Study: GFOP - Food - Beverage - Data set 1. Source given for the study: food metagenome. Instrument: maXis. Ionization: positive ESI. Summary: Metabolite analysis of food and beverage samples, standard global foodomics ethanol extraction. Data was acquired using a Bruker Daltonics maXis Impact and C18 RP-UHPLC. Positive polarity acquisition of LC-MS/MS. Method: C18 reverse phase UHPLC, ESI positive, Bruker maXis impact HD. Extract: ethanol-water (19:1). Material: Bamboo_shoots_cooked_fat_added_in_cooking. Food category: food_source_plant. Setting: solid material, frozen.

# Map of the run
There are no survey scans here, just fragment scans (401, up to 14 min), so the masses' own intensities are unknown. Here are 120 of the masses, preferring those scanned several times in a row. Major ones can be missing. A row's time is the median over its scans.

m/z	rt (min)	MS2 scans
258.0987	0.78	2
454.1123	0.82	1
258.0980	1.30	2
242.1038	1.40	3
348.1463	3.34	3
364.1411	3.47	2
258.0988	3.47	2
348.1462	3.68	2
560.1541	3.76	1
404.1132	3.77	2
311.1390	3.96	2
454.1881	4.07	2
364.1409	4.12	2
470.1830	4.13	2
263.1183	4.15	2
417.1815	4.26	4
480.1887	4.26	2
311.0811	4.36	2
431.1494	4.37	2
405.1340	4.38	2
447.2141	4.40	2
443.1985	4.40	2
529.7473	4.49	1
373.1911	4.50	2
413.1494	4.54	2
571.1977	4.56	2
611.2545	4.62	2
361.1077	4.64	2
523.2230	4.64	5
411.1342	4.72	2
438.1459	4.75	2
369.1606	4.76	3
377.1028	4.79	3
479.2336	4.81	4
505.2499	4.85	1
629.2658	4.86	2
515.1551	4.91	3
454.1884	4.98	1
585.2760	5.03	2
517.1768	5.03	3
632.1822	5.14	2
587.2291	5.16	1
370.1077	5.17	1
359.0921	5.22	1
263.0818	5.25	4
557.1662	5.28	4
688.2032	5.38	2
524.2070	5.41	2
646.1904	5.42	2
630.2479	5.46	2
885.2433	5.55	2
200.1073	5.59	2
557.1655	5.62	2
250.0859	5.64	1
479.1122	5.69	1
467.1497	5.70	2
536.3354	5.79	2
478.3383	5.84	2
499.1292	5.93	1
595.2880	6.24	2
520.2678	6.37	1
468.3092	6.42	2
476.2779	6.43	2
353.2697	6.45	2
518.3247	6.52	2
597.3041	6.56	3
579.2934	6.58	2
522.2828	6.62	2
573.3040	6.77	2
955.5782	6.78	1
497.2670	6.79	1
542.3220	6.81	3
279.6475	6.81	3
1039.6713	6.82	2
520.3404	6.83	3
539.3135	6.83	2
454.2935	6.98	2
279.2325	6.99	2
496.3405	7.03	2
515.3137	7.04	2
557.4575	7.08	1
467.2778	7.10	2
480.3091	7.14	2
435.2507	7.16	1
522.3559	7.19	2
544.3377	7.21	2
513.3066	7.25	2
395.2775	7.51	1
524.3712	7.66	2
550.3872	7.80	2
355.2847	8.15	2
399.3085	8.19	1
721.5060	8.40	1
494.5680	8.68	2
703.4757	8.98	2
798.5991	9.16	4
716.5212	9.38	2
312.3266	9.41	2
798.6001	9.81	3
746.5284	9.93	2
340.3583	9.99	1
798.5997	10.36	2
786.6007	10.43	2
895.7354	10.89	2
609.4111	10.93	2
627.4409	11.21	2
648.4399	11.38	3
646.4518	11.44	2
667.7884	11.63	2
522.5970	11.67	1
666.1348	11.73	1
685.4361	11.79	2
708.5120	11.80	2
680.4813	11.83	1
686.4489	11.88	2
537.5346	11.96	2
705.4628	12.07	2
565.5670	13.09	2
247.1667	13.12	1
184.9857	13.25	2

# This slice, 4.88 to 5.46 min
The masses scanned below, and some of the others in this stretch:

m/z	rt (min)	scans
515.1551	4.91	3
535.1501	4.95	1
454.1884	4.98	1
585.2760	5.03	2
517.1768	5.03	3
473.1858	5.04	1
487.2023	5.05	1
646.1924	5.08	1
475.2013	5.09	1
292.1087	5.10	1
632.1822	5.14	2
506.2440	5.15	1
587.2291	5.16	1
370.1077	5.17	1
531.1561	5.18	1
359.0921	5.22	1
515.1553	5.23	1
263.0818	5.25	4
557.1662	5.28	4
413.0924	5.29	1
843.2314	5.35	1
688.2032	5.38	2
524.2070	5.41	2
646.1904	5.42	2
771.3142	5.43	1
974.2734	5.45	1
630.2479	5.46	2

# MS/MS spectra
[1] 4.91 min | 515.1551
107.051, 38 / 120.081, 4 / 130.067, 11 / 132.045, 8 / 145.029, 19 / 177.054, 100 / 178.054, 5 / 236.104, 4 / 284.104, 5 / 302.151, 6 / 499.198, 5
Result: Ion formula probably C26H27O11+. A better scan would help confirm this. (p = 0.88).
Fragment ions: 145.029 = C9H5O2+ | 177.054 = C10H9O3+
Structure candidates for C26H28O12 [M+H-H2O]+, most likely first: COc1cc(C=CC(=O)OC2C(O)C(O)C(O)C(OC(=O)C=Cc3ccc(O)c(OC)c3)C2O)ccc1O (0.07) | COc1cc(C=CC(=O)OC2C(O)C(O)C(OC(=O)C=Cc3ccc(O)c(OC)c3)C(O)C2O)ccc1O (0.05) | other (0.88)

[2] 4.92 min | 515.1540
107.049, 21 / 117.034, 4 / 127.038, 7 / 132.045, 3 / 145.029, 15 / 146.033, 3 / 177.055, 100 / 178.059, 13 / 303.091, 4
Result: Ion formula probably C26H27O11+. (p = 0.90). Class: Cinnamic acids and derivatives.
Fragment ions: 107.049 = C7H7O+ | 117.034 = C8H5O+ | 145.029 = C9H5O2+ | 177.055 = C10H9O3+
Structure candidates for C26H28O12 [M+H-H2O]+, most likely first: COc1cc(C=CC(=O)OC2C(O)C(O)C(O)C(OC(=O)C=Cc3ccc(O)c(OC)c3)C2O)ccc1O (0.09) | COc1cc(C=CC(=O)OC2C(O)C(O)C(OC(=O)C=Cc3ccc(O)c(OC)c3)C(O)C2O)ccc1O (0.06) | other (0.85)

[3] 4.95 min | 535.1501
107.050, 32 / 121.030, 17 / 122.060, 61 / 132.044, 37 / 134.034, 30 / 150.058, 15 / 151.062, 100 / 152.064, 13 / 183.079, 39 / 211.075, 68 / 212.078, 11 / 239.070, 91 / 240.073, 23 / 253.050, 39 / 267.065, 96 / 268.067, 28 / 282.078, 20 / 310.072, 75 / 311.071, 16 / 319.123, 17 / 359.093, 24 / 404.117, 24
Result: By mass alone: 151.062 C6H7N4O+, 122.060 C7H8NO+, 107.050 C7H7O+.

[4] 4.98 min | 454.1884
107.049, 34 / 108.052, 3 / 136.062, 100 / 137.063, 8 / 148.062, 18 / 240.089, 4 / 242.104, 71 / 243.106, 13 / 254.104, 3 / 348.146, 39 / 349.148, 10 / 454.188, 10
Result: By mass alone: 148.062 C6H6N5+, 136.062 C5H6N5+, 107.049 C7H7O+. Possible markers: 136.062 (protonated adenine).

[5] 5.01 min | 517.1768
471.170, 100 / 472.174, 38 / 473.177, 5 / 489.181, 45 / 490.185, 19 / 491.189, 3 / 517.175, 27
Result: Ion C22H23F2N8O5+; neutral C22H22F2N8O5, RDBE 15; structure open.
Fragment ions: 471.170 = C21H21F2N8O3+ (loss of CH2O2) | 489.181 = C21H23F2N8O4+ (loss of CO) | 517.175 = precursor

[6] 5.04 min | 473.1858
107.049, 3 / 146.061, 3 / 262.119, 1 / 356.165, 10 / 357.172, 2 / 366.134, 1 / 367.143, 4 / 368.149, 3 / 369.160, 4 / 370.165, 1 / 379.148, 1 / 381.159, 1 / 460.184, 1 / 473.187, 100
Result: By mass alone: 107.049 C7H7O+. Tentative formulas, best first: C23H29N4O5S+ 0.25.

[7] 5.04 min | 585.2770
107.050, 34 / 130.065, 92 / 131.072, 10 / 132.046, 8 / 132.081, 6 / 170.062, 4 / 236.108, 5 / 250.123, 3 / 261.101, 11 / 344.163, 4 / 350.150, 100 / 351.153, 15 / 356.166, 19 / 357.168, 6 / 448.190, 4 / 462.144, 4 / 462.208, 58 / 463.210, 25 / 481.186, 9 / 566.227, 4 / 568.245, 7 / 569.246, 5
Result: By mass alone: 132.081 C9H10N+, 130.065 C9H8N+, 107.050 C7H7O+. Possible markers: 130.065 (indole methylene).

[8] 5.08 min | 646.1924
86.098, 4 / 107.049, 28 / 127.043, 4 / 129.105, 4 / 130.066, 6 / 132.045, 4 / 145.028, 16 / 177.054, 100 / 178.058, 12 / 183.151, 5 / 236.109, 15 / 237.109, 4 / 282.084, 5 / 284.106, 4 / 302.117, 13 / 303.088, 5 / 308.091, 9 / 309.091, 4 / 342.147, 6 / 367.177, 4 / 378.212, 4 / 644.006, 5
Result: Ion formula probably C34H32NO12+. Another ion of the same compound would help confirm this.

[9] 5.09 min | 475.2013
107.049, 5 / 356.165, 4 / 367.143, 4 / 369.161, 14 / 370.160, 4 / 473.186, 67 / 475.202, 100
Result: Tentative formulas, best first: C23H31N4O5S+ 0.25.

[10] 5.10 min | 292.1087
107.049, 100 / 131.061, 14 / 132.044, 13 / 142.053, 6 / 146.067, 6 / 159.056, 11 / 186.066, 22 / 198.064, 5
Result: By mass alone: 131.061 C8H7N2+, 107.049 C7H7O+. Tentative formulas, best first: C17H14N3O2+ 0.49.

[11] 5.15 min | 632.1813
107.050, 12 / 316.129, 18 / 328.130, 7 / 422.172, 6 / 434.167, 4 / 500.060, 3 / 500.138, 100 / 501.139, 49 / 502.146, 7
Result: By mass alone: 107.050 C7H7O+.

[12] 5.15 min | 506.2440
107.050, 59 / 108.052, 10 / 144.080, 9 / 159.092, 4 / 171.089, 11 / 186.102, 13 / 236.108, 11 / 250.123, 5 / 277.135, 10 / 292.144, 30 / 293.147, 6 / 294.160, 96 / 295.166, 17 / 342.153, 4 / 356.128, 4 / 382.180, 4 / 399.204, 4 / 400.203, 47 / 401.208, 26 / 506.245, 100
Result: By mass alone: 107.050 C7H7O+.

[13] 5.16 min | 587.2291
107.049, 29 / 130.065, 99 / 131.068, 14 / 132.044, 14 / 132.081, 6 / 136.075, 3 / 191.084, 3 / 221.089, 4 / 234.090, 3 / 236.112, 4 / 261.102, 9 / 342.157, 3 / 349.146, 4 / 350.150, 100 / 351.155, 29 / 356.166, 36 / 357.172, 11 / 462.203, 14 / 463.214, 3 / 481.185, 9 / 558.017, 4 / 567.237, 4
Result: Ion formula probably C35H31N4O5+. (p = 0.56).
Fragment ions: 107.049 = C7H7O+ | 130.065 = C9H8N+ | 132.081 = C9H10N+ | 350.150 = C20H20N3O3+ | 356.166 = C24H22NO2+
Structure candidates for C35H30N4O5 [M+H]+, most likely first: CCOc1ccc(NC(=O)c2ccccc2N2C(=O)C3Cc4c([nH]c5ccccc45)C(c4cccc(OC)c4)N3C2=O)cc1 (0.20) | CCOc1ccc(NC(=O)c2ccccc2N2C(=O)C3Cc4c([nH]c5ccccc45)C(c4ccc(OC)cc4)N3C2=O)cc1 (0.13) | O=C(O)CCNC(=O)c1ccc(NC(Cc2c[nH]c3ccccc23)C(=O)Nc2ccc(-c3cc4ccccc4o3)cc2)cc1 (0.11) | other (0.56)

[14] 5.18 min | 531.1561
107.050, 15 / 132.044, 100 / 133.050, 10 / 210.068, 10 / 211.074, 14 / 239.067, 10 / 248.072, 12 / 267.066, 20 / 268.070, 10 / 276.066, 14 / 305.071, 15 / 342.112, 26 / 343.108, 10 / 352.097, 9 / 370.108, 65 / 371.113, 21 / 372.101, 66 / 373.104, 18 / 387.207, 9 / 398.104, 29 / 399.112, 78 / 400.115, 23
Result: By mass alone: 132.044 C8H6NO+, 107.050 C7H7O+.

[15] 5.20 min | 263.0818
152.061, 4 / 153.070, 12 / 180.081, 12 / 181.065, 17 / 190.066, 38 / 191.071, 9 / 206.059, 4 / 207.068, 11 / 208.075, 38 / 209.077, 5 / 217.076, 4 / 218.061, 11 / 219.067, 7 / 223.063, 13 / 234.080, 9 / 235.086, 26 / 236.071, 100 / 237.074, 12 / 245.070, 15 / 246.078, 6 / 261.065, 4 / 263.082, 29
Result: Ion C16H11N2O2+, likely [M+H]+ of C16H10N2O2; structure open. (p = 0.91).
Fragment ions: 153.070 = C12H9+ | 180.081 = C13H10N+ (loss of C3HNO2) | 181.065 = C13H9O+ (loss of C3H2N2O) | 190.066 = C14H8N+ (loss of C2H3NO2) | 207.068 = C14H9NO+• | 217.076 = C15H9N2+ (loss of CH2O2) | 218.061 = C15H8NO+ (loss of CH3NO) | 223.063 = C14H9NO2+• | 236.071 = C15H10NO2+ (loss of HCN) | 263.082 = precursor
Structure candidates for C16H10N2O2 [M+H]+, most likely first: 2,3-bis(4-hydroxyphenyl)but-2-enedinitrile, N#CC(=C(C#N)c1ccc(O)cc1)c1ccc(O)cc1 (0.07) | N#CCc1ccc2c(c1N)C(=O)c1ccccc1C2=O (in silico) (0.07) | 2,3-bis(4-hydroxyphenyl)-3-isocyanoprop-2-enenitrile, [C-]#[N+]C(=C(C#N)c1ccc(O)cc1)c1ccc(O)cc1 (0.04) | 1,4-dihydronaphtho[2,3-h]cinnoline-7,12-dione, O=C1c2ccccc2C(=O)c2c1ccc1c2NN=CC1 (0.04) | other (0.78)

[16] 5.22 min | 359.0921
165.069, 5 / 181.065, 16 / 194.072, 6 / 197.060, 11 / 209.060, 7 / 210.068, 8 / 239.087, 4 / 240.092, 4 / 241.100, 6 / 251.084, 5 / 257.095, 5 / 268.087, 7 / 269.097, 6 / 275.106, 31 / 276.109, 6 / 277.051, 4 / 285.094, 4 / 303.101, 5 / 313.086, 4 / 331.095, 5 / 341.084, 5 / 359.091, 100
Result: Ion formula probably C22H15O5+.

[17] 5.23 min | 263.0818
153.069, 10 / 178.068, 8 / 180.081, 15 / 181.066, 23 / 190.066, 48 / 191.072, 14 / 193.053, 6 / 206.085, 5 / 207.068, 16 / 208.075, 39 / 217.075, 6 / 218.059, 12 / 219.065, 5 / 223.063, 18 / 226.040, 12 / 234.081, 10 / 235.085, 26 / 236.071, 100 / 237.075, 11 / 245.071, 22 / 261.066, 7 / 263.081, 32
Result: Ion C16H11N2O2+, likely [M+H]+ of C16H10N2O2; structure open. (p = 0.91).
Fragment ions: 180.081 = C13H10N+ (loss of C3HNO2) | 181.066 = C13H9O+ (loss of C3H2N2O) | 190.066 = C14H8N+ (loss of C2H3NO2) | 207.068 = C14H9NO+• | 223.063 = C14H9NO2+• | 236.071 = C15H10NO2+ (loss of HCN) | 245.071 = C16H9N2O+ (loss of H2O) | 263.081 = precursor
Structure candidates for C16H10N2O2 [M+H]+, most likely first: 2,3-bis(4-hydroxyphenyl)but-2-enedinitrile, N#CC(=C(C#N)c1ccc(O)cc1)c1ccc(O)cc1 (0.07) | N#CCc1ccc2c(c1N)C(=O)c1ccccc1C2=O (in silico) (0.07) | 2,3-bis(4-hydroxyphenyl)-3-isocyanoprop-2-enenitrile, [C-]#[N+]C(=C(C#N)c1ccc(O)cc1)c1ccc(O)cc1 (0.04) | 1,4-dihydronaphtho[2,3-h]cinnoline-7,12-dione, O=C1c2ccccc2C(=O)c2c1ccc1c2NN=CC1 (0.04) | other (0.78)

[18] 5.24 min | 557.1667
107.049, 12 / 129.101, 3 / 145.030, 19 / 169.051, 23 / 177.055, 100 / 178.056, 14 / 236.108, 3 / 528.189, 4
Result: The ion is C28H29O12+. (p = 0.91). Class: Cinnamic acids and derivatives.
Fragment ions: 107.049 = C7H7O+ | 169.051 = C8H9O4+ | 177.055 = C10H9O3+

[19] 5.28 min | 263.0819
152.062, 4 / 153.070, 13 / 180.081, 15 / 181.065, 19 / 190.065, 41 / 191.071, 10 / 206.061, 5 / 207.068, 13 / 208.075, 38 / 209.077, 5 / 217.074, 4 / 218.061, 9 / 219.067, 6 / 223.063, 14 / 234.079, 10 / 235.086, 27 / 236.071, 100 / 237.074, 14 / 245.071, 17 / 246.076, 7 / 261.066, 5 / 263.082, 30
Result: Ion C16H11N2O2+, likely [M+H]+ of C16H10N2O2; structure open. (p = 0.91).
Fragment ions: 153.070 = C12H9+ | 180.081 = C13H10N+ (loss of C3HNO2) | 181.065 = C13H9O+ (loss of C3H2N2O) | 190.065 = C14H8N+ (loss of C2H3NO2) | 206.061 = C14H8NO+ (loss of C2H3NO) | 207.068 = C14H9NO+• | 218.061 = C15H8NO+ (loss of CH3NO) | 223.063 = C14H9NO2+• | 234.079 = C15H10N2O+• | 236.071 = C15H10NO2+ (loss of HCN) | 245.071 = C16H9N2O+ (loss of H2O) | 263.082 = precursor
Structure candidates for C16H10N2O2 [M+H]+, most likely first: 2,3-bis(4-hydroxyphenyl)but-2-enedinitrile, N#CC(=C(C#N)c1ccc(O)cc1)c1ccc(O)cc1 (0.07) | N#CCc1ccc2c(c1N)C(=O)c1ccccc1C2=O (in silico) (0.07) | 2,3-bis(4-hydroxyphenyl)-3-isocyanoprop-2-enenitrile, [C-]#[N+]C(=C(C#N)c1ccc(O)cc1)c1ccc(O)cc1 (0.04) | 1,4-dihydronaphtho[2,3-h]cinnoline-7,12-dione, O=C1c2ccccc2C(=O)c2c1ccc1c2NN=CC1 (0.04) | other (0.78)

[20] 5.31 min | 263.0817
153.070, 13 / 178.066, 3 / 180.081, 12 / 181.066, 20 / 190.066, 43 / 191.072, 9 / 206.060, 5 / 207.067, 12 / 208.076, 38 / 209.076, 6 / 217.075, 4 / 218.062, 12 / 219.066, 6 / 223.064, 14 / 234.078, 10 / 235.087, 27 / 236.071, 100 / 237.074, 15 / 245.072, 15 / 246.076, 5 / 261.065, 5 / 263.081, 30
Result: Ion C16H11N2O2+, likely [M+H]+ of C16H10N2O2; structure open. (p = 0.91).
Fragment ions: 153.070 = C12H9+ | 180.081 = C13H10N+ (loss of C3HNO2) | 181.066 = C13H9O+ (loss of C3H2N2O) | 190.066 = C14H8N+ (loss of C2H3NO2) | 206.060 = C14H8NO+ (loss of C2H3NO) | 208.076 = C14H10NO+ (loss of C2HNO) | 223.064 = C14H9NO2+• | 235.087 = C15H11N2O+ (loss of CO) | 236.071 = C15H10NO2+ (loss of HCN) | 245.072 = C16H9N2O+ (loss of H2O) | 263.081 = precursor
Structure candidates for C16H10N2O2 [M+H]+, most likely first: 2,3-bis(4-hydroxyphenyl)but-2-enedinitrile, N#CC(=C(C#N)c1ccc(O)cc1)c1ccc(O)cc1 (0.07) | N#CCc1ccc2c(c1N)C(=O)c1ccccc1C2=O (in silico) (0.07) | 2,3-bis(4-hydroxyphenyl)-3-isocyanoprop-2-enenitrile, [C-]#[N+]C(=C(C#N)c1ccc(O)cc1)c1ccc(O)cc1 (0.04) | 1,4-dihydronaphtho[2,3-h]cinnoline-7,12-dione, O=C1c2ccccc2C(=O)c2c1ccc1c2NN=CC1 (0.04) | other (0.78)

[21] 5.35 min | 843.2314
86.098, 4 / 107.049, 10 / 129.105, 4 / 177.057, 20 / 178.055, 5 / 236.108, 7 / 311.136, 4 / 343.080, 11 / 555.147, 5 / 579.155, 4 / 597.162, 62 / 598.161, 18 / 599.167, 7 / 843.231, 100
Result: Tentatively COc1cc(C=CC(=O)OCC2OC(COC(C)=O)(OC3OC(COC(C)=O)C(O)C(O)C3OC(C)=O)C(OC(=O)C=Cc3ccc(O)c(OC)c3)C2O)ccc1O or a related isomer (C38H44O20, [M+Na]+). (p = 0.52). Class: Carboxylic acids and derivatives.
Fragment ions: 107.049 = C7H7O+ | 343.080 = C16H16NaO7+ | 579.155 = C21H32NaO17+ | 597.162 = C30H29O13+ | 843.231 = precursor
Structure candidates for C38H44O20 [M+Na]+, most likely first: COc1cc(C=CC(=O)OCC2OC(COC(C)=O)(OC3OC(COC(C)=O)C(O)C(O)C3OC(C)=O)C(OC(=O)C=Cc3ccc(O)c(OC)c3)C2O)ccc1O (0.08) | COc1cc(C=CC(=O)OCC2OC(CO)(OC3OC(COC(C)=O)C(O)C(O)C3OC(C)=O)C(OC(=O)C=Cc3ccc(O)c(OC)c3)C2OC(C)=O)ccc1O (in silico) (0.06) | COc1cc(C=CC(=O)OCC2OC(CO)(OC3OC(COC(C)=O)C(O)C(OC(C)=O)C3O)C(OC(=O)C=Cc3ccc(O)c(OC)c3)C2OC(C)=O)ccc1O (in silico) (0.03) | other (0.83)

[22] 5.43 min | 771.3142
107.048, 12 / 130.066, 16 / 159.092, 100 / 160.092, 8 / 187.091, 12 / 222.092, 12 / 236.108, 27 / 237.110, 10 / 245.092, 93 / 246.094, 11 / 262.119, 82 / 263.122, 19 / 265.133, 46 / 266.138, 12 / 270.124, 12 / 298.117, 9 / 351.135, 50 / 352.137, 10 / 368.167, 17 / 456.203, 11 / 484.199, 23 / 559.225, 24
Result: By mass alone: 159.092 C10H11N2+, 130.066 C9H8N+. Possible markers: 159.092 (tryptophan immonium), 130.066 (indole methylene).

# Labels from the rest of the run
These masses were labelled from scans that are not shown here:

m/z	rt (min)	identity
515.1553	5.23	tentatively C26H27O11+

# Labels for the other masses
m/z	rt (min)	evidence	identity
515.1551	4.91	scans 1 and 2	tentatively C26H27O11+
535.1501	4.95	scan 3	no label
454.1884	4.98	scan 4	no label
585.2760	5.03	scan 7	no label
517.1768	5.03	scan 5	C22H23F2N8O5+
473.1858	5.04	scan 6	no label
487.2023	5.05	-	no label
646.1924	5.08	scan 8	tentatively C34H32NO12+
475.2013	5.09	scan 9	no label
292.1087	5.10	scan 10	no label
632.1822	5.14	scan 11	no label
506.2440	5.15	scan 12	no label
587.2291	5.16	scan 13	tentatively C35H31N4O5+
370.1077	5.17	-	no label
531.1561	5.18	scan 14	no label
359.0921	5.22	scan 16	tentatively C22H15O5+
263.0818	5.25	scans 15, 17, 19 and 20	probably C16H10N2O2 [M+H]+
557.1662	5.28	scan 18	C28H29O12+
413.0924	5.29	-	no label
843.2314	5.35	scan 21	tentatively COc1cc(C=CC(=O)OCC2OC(COC(C)=O)(OC3OC(COC(C)=O)C(O)C(O)C3OC(C)=O)C(OC(=O)C=Cc3ccc(O)c(OC)c3)C2O)ccc1O or an isomer, C38H44O20 [M+Na]+
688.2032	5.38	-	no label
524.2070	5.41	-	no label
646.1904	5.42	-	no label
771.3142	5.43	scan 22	no label
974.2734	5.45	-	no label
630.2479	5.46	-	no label